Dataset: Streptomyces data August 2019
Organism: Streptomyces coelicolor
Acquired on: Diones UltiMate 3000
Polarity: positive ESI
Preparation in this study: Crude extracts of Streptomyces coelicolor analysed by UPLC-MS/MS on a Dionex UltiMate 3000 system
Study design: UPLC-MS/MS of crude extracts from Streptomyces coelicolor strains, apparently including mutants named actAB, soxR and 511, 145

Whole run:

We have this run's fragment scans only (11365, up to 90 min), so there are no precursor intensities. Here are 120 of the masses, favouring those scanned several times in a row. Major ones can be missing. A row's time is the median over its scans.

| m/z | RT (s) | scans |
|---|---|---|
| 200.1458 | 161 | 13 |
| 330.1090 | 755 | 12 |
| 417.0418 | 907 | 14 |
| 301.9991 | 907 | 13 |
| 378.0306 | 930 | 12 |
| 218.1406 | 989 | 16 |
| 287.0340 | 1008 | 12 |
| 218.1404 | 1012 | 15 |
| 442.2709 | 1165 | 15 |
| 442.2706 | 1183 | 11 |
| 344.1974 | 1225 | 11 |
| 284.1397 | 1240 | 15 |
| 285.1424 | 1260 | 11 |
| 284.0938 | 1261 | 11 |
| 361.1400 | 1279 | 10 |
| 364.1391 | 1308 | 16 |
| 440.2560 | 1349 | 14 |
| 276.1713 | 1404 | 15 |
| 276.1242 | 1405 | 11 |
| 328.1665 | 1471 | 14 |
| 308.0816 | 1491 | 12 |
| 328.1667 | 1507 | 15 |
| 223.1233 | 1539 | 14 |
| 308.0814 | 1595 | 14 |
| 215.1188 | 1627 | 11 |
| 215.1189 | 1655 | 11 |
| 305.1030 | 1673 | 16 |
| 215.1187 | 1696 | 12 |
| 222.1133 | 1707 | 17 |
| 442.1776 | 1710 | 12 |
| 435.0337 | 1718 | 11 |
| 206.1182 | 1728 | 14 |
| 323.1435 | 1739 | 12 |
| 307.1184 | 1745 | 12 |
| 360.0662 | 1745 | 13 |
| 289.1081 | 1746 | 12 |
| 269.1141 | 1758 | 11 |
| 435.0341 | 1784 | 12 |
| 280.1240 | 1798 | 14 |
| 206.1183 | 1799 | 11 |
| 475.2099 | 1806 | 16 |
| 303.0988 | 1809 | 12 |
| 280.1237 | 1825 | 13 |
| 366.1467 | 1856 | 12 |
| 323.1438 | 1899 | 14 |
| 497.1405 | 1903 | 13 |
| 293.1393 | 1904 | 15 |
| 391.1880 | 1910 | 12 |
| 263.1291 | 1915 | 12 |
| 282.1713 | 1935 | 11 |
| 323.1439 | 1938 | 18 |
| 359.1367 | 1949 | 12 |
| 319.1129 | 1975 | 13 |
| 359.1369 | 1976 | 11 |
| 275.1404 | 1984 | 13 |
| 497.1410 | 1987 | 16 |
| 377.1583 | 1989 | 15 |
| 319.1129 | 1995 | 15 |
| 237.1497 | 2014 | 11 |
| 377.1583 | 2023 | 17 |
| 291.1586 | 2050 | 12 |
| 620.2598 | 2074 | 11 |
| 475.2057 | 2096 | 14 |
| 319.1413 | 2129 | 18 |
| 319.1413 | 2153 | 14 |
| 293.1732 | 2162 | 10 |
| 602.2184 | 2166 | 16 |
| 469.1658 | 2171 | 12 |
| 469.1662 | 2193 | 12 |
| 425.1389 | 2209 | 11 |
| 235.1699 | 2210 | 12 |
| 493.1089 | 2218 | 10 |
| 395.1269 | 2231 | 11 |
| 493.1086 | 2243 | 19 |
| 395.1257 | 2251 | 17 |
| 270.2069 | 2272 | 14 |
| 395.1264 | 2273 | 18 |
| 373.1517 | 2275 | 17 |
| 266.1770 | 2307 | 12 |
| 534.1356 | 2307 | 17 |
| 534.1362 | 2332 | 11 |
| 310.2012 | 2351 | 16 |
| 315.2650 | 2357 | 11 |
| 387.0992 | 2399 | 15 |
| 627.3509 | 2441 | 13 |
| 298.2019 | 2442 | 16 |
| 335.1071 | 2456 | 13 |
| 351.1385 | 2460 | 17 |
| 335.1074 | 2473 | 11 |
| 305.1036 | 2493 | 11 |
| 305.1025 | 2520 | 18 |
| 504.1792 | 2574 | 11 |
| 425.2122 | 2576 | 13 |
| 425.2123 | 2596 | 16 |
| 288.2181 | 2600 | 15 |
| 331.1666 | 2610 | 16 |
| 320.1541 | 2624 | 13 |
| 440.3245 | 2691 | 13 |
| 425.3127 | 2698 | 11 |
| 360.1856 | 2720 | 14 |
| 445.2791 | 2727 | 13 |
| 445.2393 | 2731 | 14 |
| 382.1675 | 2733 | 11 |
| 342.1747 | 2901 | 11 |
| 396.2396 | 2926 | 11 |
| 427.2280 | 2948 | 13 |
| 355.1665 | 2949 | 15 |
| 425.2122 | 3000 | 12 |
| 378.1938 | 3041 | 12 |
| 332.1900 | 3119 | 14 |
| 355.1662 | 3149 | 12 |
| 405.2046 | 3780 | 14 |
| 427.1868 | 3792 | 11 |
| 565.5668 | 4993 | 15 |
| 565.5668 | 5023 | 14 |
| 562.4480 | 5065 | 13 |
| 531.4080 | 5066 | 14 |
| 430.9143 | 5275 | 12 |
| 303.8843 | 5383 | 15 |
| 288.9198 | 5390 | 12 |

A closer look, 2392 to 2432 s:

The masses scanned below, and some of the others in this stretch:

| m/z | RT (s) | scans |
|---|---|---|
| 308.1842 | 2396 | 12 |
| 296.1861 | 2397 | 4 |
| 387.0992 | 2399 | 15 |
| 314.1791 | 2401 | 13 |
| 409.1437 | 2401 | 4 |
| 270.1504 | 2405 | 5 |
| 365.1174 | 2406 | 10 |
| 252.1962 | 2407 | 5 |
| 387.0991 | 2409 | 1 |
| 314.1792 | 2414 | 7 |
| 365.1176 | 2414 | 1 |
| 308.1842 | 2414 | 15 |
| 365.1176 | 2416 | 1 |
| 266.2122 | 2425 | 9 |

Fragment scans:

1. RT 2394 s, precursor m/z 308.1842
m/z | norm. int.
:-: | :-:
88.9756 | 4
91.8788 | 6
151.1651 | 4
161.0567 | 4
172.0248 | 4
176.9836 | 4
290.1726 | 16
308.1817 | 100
Ion formula probably C15H27NNaO4+. A better scan would help confirm this.

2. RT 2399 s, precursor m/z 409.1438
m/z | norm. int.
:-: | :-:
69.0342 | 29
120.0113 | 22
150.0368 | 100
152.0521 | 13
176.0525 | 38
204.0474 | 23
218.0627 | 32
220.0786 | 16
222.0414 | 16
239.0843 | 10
Tentative formulas, best first: C19H25N2O6S+, score 0.17. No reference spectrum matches.

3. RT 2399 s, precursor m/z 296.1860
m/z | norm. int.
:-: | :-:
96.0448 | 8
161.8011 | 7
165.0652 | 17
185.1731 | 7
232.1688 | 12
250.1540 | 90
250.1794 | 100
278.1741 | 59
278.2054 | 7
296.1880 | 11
Ion C16H26NO4+, likely [M+H]+ of C16H25NO4; structure open. Confidence 0.73.
Annotated peaks:
  296.1880: C16H26NO4+ (precursor)
  278.1741: C16H24NO3+ (H2O lost)
  250.1794: C15H24NO2+ (CH2O2 lost)
  232.1688: C15H22NO+ (CH2O2 + H2O lost)
  96.0448: C5H6NO+

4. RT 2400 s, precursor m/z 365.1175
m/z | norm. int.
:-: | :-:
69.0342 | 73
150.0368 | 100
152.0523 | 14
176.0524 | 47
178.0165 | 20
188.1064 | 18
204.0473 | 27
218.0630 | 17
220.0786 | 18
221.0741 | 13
Ion formula probably C17H21N2O5S+. Confidence 0.63.
Annotated peaks:
  221.0741: C11H13N2OS+ (C6H8O4 lost)
  220.0786: C12H14NOS+ (C5H7NO4 lost)
  218.0630: C12H12NOS+ (C5H9NO4 lost)
  204.0473: C11H10NOS+ (C6H11NO4 lost)
  188.1064: C12H14NO+ (C5H7NO4S lost)
  178.0165: C5H8NO4S+ (C12H13NO lost)
  176.0524: C10H10NS+ (C7H11NO5 lost)
  152.0523: C8H10NS+
  150.0368: C8H8NS+
  69.0342: C4H5O+

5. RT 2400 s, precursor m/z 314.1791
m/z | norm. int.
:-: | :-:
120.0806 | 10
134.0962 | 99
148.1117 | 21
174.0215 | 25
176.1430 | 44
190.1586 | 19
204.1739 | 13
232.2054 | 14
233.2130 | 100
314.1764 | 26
Tentative formulas, best first: C16H28NO3S+, score 0.73. The first would be C16H27NO3S as [M+H]+. Under C16H28NO3S+: fragment formulas: 232.2054 C16H26N+, 204.1739 C14H22N+, 190.1586 C13H20N+, 176.1430 C12H18N+, 174.0215 C6H8NO3S+, 148.1117 C10H14N+, 134.0962 C9H12N+, 120.0806 C8H10N+. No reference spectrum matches.

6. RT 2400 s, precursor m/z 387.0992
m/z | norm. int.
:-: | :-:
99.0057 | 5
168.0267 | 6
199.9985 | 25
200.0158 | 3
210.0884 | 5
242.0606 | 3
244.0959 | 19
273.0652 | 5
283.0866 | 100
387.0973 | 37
Ion C17H20N2NaO5S+, likely [M+Na]+ of C17H20N2O5S; structure open. Confidence 0.85.
Annotated peaks:
  387.0973: C17H20N2NaO5S+ (precursor)
  283.0866: C14H16N2NaOS+ (C3H4O4 lost)
  210.0884: C12H13NNaO+ (C5H7NO4S lost)
  168.0267: C5H7NNaO4+
  99.0057: C2H4NaO3+

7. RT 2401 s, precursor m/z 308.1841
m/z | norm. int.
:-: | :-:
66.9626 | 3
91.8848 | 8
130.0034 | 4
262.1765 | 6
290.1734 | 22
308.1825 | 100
Ion formula probably C15H27NNaO4+. Confidence 0.87.
Annotated peaks:
  308.1825: C15H27NNaO4+ (precursor)
  290.1734: C15H25NNaO3+ (H2O lost)
  262.1765: C14H25NNaO2+ (CH2O2 lost)

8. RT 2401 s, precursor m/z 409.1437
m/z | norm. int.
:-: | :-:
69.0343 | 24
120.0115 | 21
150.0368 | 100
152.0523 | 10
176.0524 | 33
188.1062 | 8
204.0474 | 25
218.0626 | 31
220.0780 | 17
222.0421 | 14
Tentative formulas, best first: C19H25N2O6S+, score 0.13. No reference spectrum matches.

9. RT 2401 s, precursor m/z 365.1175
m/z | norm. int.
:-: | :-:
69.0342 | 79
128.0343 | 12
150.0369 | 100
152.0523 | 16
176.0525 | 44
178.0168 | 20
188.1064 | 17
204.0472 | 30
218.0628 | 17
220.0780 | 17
Ion formula probably C17H21N2O5S+. Confidence 0.63.
Annotated peaks:
  220.0780: C12H14NOS+ (C5H7NO4 lost)
  218.0628: C12H12NOS+ (C5H9NO4 lost)
  204.0472: C11H10NOS+ (C6H11NO4 lost)
  188.1064: C12H14NO+ (C5H7NO4S lost)
  178.0168: C5H8NO4S+ (C12H13NO lost)
  176.0525: C10H10NS+ (C7H11NO5 lost)
  152.0523: C8H10NS+
  150.0369: C8H8NS+
  128.0343: C5H6NO3+
  69.0342: C4H5O+

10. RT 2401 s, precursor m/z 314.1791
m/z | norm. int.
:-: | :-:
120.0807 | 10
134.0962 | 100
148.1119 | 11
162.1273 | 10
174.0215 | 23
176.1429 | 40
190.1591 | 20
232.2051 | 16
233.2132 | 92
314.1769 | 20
Tentative formulas, best first: C16H28NO3S+, score 0.74. The first would be C16H27NO3S as [M+H]+. Under C16H28NO3S+: assigned product ions: 232.2051 C16H26N+, 190.1591 C13H20N+, 176.1429 C12H18N+, 174.0215 C6H8NO3S+, 162.1273 C11H16N+, 148.1119 C10H14N+, 134.0962 C9H12N+, 120.0807 C8H10N+. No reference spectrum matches.

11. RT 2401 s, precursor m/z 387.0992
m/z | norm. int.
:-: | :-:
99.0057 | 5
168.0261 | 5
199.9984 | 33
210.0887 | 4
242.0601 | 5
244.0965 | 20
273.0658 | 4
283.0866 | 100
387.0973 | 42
Ion C17H20N2NaO5S+, likely [M+Na]+ of C17H20N2O5S; structure open. Confidence 0.86.
Annotated peaks:
  387.0973: C17H20N2NaO5S+ (precursor)
  283.0866: C14H16N2NaOS+ (C3H4O4 lost)
  244.0965: C14H14NO3+ (C3H6NNaO2S lost)
  242.0601: C12H13NNaOS+ (C5H7NO4 lost)
  168.0261: C5H7NNaO4+
  99.0057: C2H4NaO3+

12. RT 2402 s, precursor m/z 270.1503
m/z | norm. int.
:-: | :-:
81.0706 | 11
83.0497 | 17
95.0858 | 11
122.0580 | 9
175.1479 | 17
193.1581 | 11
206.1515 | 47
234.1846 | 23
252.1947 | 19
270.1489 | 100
Low-mass fragments fit 95.0858 C7H11+, 81.0706 C6H9+. Formula: undetermined. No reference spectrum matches.

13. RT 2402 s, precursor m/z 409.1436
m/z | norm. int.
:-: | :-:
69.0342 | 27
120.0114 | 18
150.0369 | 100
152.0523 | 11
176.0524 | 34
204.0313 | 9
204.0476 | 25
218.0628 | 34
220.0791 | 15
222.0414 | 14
Tentative formulas, best first: C19H25N2O6S+, score 0.14. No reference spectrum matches.

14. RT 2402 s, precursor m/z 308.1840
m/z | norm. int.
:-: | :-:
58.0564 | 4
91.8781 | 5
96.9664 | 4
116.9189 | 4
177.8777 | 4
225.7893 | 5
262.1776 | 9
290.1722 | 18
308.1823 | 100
Ion formula probably C15H27NNaO4+. A better scan would help confirm this.

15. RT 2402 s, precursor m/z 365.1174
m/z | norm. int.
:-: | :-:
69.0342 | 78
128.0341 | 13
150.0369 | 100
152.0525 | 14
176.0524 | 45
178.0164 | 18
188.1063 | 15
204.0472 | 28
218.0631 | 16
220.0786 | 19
Ion formula probably C17H21N2O5S+. Confidence 0.63.
Annotated peaks:
  220.0786: C12H14NOS+ (C5H7NO4 lost)
  218.0631: C12H12NOS+ (C5H9NO4 lost)
  204.0472: C11H10NOS+ (C6H11NO4 lost)
  188.1063: C12H14NO+ (C5H7NO4S lost)
  178.0164: C5H8NO4S+ (C12H13NO lost)
  176.0524: C10H10NS+ (C7H11NO5 lost)
  152.0525: C8H10NS+
  150.0369: C8H8NS+
  128.0341: C5H6NO3+
  69.0342: C4H5O+

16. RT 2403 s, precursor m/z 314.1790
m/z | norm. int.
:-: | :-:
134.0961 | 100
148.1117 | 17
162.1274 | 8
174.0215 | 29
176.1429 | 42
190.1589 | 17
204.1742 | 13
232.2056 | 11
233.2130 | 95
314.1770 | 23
Tentative formulas, best first: C16H28NO3S+, score 0.67. The first would be C16H27NO3S as [M+H]+. Under C16H28NO3S+: peaks explained: 232.2056 C16H26N+, 204.1742 C14H22N+, 190.1589 C13H20N+, 176.1429 C12H18N+, 174.0215 C6H8NO3S+, 162.1274 C11H16N+, 148.1117 C10H14N+, 134.0961 C9H12N+. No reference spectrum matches.

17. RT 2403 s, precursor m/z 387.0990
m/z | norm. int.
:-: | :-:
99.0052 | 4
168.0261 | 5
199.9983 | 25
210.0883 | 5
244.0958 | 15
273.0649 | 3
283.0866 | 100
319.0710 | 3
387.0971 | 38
Ion C17H20N2NaO5S+, likely [M+Na]+ of C17H20N2O5S; structure open. Confidence 0.86.
Annotated peaks:
  387.0971: C17H20N2NaO5S+ (precursor)
  283.0866: C14H16N2NaOS+ (C3H4O4 lost)
  210.0883: C12H13NNaO+ (C5H7NO4S lost)
  168.0261: C5H7NNaO4+

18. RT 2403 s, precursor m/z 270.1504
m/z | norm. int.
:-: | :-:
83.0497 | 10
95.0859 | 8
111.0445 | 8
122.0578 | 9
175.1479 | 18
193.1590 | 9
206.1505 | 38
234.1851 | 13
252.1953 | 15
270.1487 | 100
Low-mass fragments fit 95.0859 C7H11+. Formula: undetermined. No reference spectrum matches.

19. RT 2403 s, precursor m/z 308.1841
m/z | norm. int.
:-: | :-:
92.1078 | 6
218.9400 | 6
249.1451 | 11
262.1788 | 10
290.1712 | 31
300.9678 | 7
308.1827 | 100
Ion formula probably C15H27NNaO4+. Confidence 0.57.
Annotated peaks:
  308.1827: C15H27NNaO4+ (precursor)
  290.1712: C15H25NNaO3+ (H2O lost)
  262.1788: C14H25NNaO2+ (CH2O2 lost)
  249.1451: C13H22NaO3+ (C2H5NO lost)
Candidates for C15H27NO4 [M+Na]+, with the chance of each:
  CCCCCC=CCCCNC(CCC(=O)O)C(=O)O 0.13
  none of these 0.87

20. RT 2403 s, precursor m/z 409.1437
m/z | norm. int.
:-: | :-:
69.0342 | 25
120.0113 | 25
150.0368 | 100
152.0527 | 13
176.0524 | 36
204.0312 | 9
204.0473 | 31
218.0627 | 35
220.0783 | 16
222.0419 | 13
Tentative formulas, best first: C19H25N2O6S+, score 0.14. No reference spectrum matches.

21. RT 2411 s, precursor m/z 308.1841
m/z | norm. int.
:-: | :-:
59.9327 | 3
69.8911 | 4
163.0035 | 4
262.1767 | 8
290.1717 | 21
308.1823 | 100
The ion is C15H27NNaO4+. Confidence 0.92.
Annotated peaks:
  308.1823: C15H27NNaO4+ (precursor)
  290.1717: C15H25NNaO3+ (H2O lost)
  262.1767: C14H25NNaO2+ (CH2O2 lost)

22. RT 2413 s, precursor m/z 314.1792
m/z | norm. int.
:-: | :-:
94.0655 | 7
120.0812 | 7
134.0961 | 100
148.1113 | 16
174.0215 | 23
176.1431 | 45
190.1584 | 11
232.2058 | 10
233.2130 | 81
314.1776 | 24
Tentative formulas, best first: C16H28NO3S+, score 0.77. The first would be C16H27NO3S as [M+H]+. Under C16H28NO3S+: fragments: 232.2058 C16H26N+, 190.1584 C13H20N+, 176.1431 C12H18N+, 174.0215 C6H8NO3S+, 148.1113 C10H14N+, 134.0961 C9H12N+, 120.0812 C8H10N+, 94.0655 C6H8N+. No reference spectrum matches.

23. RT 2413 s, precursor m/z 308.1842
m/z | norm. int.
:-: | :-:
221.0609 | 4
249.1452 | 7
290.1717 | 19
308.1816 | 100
Ion formula probably C15H27NNaO4+. Confidence 0.60.
Annotated peaks:
  308.1816: C15H27NNaO4+ (precursor)
  290.1717: C15H25NNaO3+ (H2O lost)
  249.1452: C13H22NaO3+ (C2H5NO lost)

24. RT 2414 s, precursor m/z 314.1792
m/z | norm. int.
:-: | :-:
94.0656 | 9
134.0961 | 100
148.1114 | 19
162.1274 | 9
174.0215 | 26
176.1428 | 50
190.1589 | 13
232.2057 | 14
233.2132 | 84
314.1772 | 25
Tentative formulas, best first: C16H28NO3S+, score 0.79. The first would be C16H27NO3S as [M+H]+. Under C16H28NO3S+: fragments: 232.2057 C16H26N+, 190.1589 C13H20N+, 176.1428 C12H18N+, 174.0215 C6H8NO3S+, 162.1274 C11H16N+, 148.1114 C10H14N+, 134.0961 C9H12N+, 94.0656 C6H8N+. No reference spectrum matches.

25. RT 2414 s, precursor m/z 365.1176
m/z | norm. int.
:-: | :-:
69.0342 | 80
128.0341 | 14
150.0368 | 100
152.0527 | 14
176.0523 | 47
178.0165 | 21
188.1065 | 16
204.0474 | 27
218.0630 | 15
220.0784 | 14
Ion formula probably C17H21N2O5S+. Confidence 0.63.
Annotated peaks:
  220.0784: C12H14NOS+ (C5H7NO4 lost)
  218.0630: C12H12NOS+ (C5H9NO4 lost)
  204.0474: C11H10NOS+ (C6H11NO4 lost)
  188.1065: C12H14NO+ (C5H7NO4S lost)
  178.0165: C5H8NO4S+ (C12H13NO lost)
  176.0523: C10H10NS+ (C7H11NO5 lost)
  152.0527: C8H10NS+
  150.0368: C8H8NS+
  128.0341: C5H6NO3+
  69.0342: C4H5O+

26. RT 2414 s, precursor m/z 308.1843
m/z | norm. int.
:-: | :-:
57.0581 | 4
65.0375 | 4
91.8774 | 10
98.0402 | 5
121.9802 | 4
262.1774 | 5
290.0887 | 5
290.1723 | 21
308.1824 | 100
Ion formula probably C15H27NNaO4+. A better scan would help confirm this. Confidence 0.90.
Annotated peaks:
  308.1824: C15H27NNaO4+ (precursor)
  290.1723: C15H25NNaO3+ (H2O lost)
  262.1774: C14H25NNaO2+ (CH2O2 lost)

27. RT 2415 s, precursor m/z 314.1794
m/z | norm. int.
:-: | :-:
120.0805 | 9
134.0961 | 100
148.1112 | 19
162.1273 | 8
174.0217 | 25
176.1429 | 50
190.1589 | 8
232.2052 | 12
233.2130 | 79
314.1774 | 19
Tentative formulas, best first: C16H28NO3S+, score 0.58. The first would be C16H27NO3S as [M+H]+. Under C16H28NO3S+: assigned product ions: 232.2052 C16H26N+, 190.1589 C13H20N+, 176.1429 C12H18N+, 174.0217 C6H8NO3S+, 162.1273 C11H16N+, 148.1112 C10H14N+, 134.0961 C9H12N+, 120.0805 C8H10N+. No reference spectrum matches.

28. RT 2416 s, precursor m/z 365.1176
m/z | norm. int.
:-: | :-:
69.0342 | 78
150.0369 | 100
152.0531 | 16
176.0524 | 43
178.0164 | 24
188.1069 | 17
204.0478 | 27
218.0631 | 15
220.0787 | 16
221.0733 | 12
Ion formula probably C17H21N2O5S+. Confidence 0.63.
Annotated peaks:
  221.0733: C11H13N2OS+ (C6H8O4 lost)
  220.0787: C12H14NOS+ (C5H7NO4 lost)
  218.0631: C12H12NOS+ (C5H9NO4 lost)
  204.0478: C11H10NOS+ (C6H11NO4 lost)
  188.1069: C12H14NO+ (C5H7NO4S lost)
  178.0164: C5H8NO4S+ (C12H13NO lost)
  176.0524: C10H10NS+ (C7H11NO5 lost)
  152.0531: C8H10NS+
  150.0369: C8H8NS+
  69.0342: C4H5O+

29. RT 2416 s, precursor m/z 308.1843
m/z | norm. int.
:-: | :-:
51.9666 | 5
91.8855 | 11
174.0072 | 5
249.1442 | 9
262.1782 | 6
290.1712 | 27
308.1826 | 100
Ion formula probably C15H27NNaO4+. Confidence 0.57.
Annotated peaks:
  308.1826: C15H27NNaO4+ (precursor)
  290.1712: C15H25NNaO3+ (H2O lost)
  262.1782: C14H25NNaO2+ (CH2O2 lost)
  249.1442: C13H22NaO3+ (C2H5NO lost)

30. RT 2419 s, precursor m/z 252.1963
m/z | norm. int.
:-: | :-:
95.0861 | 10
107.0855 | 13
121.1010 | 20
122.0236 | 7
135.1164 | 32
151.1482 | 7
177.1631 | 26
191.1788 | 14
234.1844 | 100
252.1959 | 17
The ion is C15H26NO2+. Confidence 1.00.
Annotated peaks:
  252.1959: C15H26NO2+ (precursor)
  234.1844: C15H24NO+ (H2O lost)
  191.1788: C14H23+ (CH3NO2 lost)
  177.1631: C13H21+ (C2H5NO2 lost)
  151.1482: C11H19+ (C4H7NO2 lost)
  135.1164: C10H15+ (C5H11NO2 lost)
  121.1010: C9H13+ (C6H13NO2 lost)
  107.0855: C8H11+ (C7H15NO2 lost)
  95.0861: C7H11+ (C8H15NO2 lost)

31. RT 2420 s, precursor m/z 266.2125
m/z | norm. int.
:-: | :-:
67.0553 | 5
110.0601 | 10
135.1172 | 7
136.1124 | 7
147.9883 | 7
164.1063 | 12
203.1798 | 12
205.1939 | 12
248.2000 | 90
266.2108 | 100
Ion C16H28NO2+, likely [M+H]+ of C16H27NO2; structure open. Confidence 0.85.
Annotated peaks:
  266.2108: C16H28NO2+ (precursor)
  248.2000: C16H26NO+ (H2O lost)
  205.1939: C15H25+ (CH3NO2 lost)
  203.1798: C15H23+ (CH5NO2 lost)
  164.1063: C10H14NO+ (C6H14O lost)
  136.1124: C9H14N+ (C7H14O2 lost)
  135.1172: C10H15+ (C6H13NO2 lost)
  110.0601: C6H8NO+ (C10H20O lost)
  67.0553: C5H7+ (C11H21NO2 lost)

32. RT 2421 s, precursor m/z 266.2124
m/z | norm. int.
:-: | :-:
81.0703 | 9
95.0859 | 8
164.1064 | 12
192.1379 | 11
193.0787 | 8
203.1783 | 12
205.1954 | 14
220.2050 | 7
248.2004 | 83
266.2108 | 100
Ion C16H28NO2+, likely [M+H]+ of C16H27NO2; structure open. Confidence 0.85.
Annotated peaks:
  266.2108: C16H28NO2+ (precursor)
  248.2004: C16H26NO+ (H2O lost)
  220.2050: C15H26N+ (CH2O2 lost)
  205.1954: C15H25+ (CH3NO2 lost)
  203.1783: C15H23+ (CH5NO2 lost)
  192.1379: C12H18NO+ (C4H10O lost)
  164.1064: C10H14NO+ (C6H14O lost)
  95.0859: C7H11+ (C9H17NO2 lost)
  81.0703: C6H9+ (C10H19NO2 lost)

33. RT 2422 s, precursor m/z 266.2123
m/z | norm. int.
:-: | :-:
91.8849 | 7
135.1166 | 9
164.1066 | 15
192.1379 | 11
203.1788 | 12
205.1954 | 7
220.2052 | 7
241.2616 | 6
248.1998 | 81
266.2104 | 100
Ion C16H28NO2+, likely [M+H]+ of C16H27NO2; structure open. Confidence 0.83.
Annotated peaks:
  266.2104: C16H28NO2+ (precursor)
  248.1998: C16H26NO+ (H2O lost)
  220.2052: C15H26N+ (CH2O2 lost)
  205.1954: C15H25+ (CH3NO2 lost)
  203.1788: C15H23+ (CH5NO2 lost)
  192.1379: C12H18NO+ (C4H10O lost)
  164.1066: C10H14NO+ (C6H14O lost)
  135.1166: C10H15+ (C6H13NO2 lost)

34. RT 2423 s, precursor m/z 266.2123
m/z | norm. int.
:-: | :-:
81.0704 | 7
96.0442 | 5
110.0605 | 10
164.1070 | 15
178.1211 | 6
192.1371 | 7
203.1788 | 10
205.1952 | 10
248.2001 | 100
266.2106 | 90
Ion C16H28NO2+, likely [M+H]+ of C16H27NO2; structure open. Confidence 0.85.
Annotated peaks:
  266.2106: C16H28NO2+ (precursor)
  248.2001: C16H26NO+ (H2O lost)
  205.1952: C15H25+ (CH3NO2 lost)
  203.1788: C15H23+ (CH5NO2 lost)
  192.1371: C12H18NO+ (C4H10O lost)
  178.1211: C11H16NO+ (C5H12O lost)
  164.1070: C10H14NO+ (C6H14O lost)
  110.0605: C6H8NO+ (C10H20O lost)
  96.0442: C5H6NO+ (C11H22O lost)
  81.0704: C6H9+ (C10H19NO2 lost)

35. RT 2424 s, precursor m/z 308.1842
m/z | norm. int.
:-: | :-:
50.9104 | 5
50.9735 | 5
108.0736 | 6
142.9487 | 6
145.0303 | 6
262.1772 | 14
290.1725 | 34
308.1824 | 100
The ion is C15H27NNaO4+. Another ion of the same compound would help confirm this. Confidence 0.94.
Annotated peaks:
  308.1824: C15H27NNaO4+ (precursor)
  290.1725: C15H25NNaO3+ (H2O lost)
  262.1772: C14H25NNaO2+ (CH2O2 lost)

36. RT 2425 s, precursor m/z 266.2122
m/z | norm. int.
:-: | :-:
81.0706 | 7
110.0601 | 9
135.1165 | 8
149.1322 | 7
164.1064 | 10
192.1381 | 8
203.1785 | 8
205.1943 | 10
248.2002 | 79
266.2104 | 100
Ion C16H28NO2+, likely [M+H]+ of C16H27NO2; structure open. Confidence 0.87.
Annotated peaks:
  266.2104: C16H28NO2+ (precursor)
  248.2002: C16H26NO+ (H2O lost)
  205.1943: C15H25+ (CH3NO2 lost)
  203.1785: C15H23+ (CH5NO2 lost)
  192.1381: C12H18NO+ (C4H10O lost)
  164.1064: C10H14NO+ (C6H14O lost)
  149.1322: C11H17+ (C5H11NO2 lost)
  135.1165: C10H15+ (C6H13NO2 lost)
  110.0601: C6H8NO+ (C10H20O lost)
  81.0706: C6H9+ (C10H19NO2 lost)

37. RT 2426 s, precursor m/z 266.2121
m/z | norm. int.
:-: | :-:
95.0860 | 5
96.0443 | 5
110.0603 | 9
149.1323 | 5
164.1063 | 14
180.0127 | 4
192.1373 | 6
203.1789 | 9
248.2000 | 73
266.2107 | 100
Ion C16H28NO2+, likely [M+H]+ of C16H27NO2; structure open. Confidence 0.85.
Annotated peaks:
  266.2107: C16H28NO2+ (precursor)
  248.2000: C16H26NO+ (H2O lost)
  203.1789: C15H23+ (CH5NO2 lost)
  192.1373: C12H18NO+ (C4H10O lost)
  164.1063: C10H14NO+ (C6H14O lost)
  149.1323: C11H17+ (C5H11NO2 lost)
  110.0603: C6H8NO+ (C10H20O lost)
  96.0443: C5H6NO+ (C11H22O lost)
  95.0860: C7H11+ (C9H17NO2 lost)

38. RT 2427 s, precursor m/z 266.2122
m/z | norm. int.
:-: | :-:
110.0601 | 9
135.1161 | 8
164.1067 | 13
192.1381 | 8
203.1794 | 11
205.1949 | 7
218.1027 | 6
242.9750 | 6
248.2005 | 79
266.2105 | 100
Ion C16H28NO2+, likely [M+H]+ of C16H27NO2; structure open. Confidence 0.84.
Annotated peaks:
  266.2105: C16H28NO2+ (precursor)
  248.2005: C16H26NO+ (H2O lost)
  205.1949: C15H25+ (CH3NO2 lost)
  203.1794: C15H23+ (CH5NO2 lost)
  192.1381: C12H18NO+ (C4H10O lost)
  164.1067: C10H14NO+ (C6H14O lost)
  135.1161: C10H15+ (C6H13NO2 lost)
  110.0601: C6H8NO+ (C10H20O lost)

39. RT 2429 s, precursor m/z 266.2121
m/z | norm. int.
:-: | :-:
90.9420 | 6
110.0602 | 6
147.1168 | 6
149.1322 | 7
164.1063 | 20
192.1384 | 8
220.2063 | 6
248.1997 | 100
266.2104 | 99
Ion C16H28NO2+, likely [M+H]+ of C16H27NO2; structure open. Confidence 0.93.
Annotated peaks:
  266.2104: C16H28NO2+ (precursor)
  248.1997: C16H26NO+ (H2O lost)
  220.2063: C15H26N+ (CH2O2 lost)
  192.1384: C12H18NO+ (C4H10O lost)
  164.1063: C10H14NO+ (C6H14O lost)
  149.1322: C11H17+ (C5H11NO2 lost)
  147.1168: C11H15+ (C5H13NO2 lost)
  110.0602: C6H8NO+ (C10H20O lost)

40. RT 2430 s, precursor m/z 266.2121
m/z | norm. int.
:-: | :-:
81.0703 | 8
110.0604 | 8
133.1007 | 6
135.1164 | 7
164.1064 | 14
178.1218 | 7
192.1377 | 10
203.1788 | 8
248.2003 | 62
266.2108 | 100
Ion C16H28NO2+, likely [M+H]+ of C16H27NO2; structure open. Confidence 0.84.
Annotated peaks:
  266.2108: C16H28NO2+ (precursor)
  248.2003: C16H26NO+ (H2O lost)
  203.1788: C15H23+ (CH5NO2 lost)
  192.1377: C12H18NO+ (C4H10O lost)
  178.1218: C11H16NO+ (C5H12O lost)
  164.1064: C10H14NO+ (C6H14O lost)
  135.1164: C10H15+ (C6H13NO2 lost)
  133.1007: C10H13+ (C6H15NO2 lost)
  110.0604: C6H8NO+ (C10H20O lost)
  81.0703: C6H9+ (C10H19NO2 lost)

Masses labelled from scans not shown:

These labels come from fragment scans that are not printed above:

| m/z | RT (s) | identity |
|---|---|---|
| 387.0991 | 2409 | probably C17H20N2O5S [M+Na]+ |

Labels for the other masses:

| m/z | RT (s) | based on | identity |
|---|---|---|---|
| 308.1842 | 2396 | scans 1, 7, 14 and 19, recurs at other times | tentatively C15H27NNaO4+ (perhaps background, or a peak's tail) |
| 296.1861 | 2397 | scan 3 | probably C16H25NO4 [M+H]+ |
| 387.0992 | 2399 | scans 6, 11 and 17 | probably C17H20N2O5S [M+Na]+ |
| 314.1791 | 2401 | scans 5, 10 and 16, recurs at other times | unknown (perhaps background, or a peak's tail) |
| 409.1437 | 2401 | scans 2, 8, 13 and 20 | unknown |
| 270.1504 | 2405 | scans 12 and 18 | unknown |
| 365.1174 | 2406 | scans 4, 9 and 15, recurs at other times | tentatively C17H21N2O5S+ (perhaps background, or a peak's tail) |
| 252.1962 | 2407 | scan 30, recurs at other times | C15H26NO2+ (perhaps background, or a peak's tail) |
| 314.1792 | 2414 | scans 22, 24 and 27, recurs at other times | unknown (perhaps background, or a peak's tail) |
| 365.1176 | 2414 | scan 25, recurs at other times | tentatively C17H21N2O5S+ (perhaps background, or a peak's tail) |
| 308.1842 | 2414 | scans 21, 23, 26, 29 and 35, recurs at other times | C15H27NNaO4+ (perhaps background, or a peak's tail) |
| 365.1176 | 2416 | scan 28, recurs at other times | tentatively C17H21N2O5S+ (perhaps background, or a peak's tail) |
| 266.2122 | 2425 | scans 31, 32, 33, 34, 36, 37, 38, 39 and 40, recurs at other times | probably C16H27NO2 [M+H]+ (perhaps background, or a peak's tail) |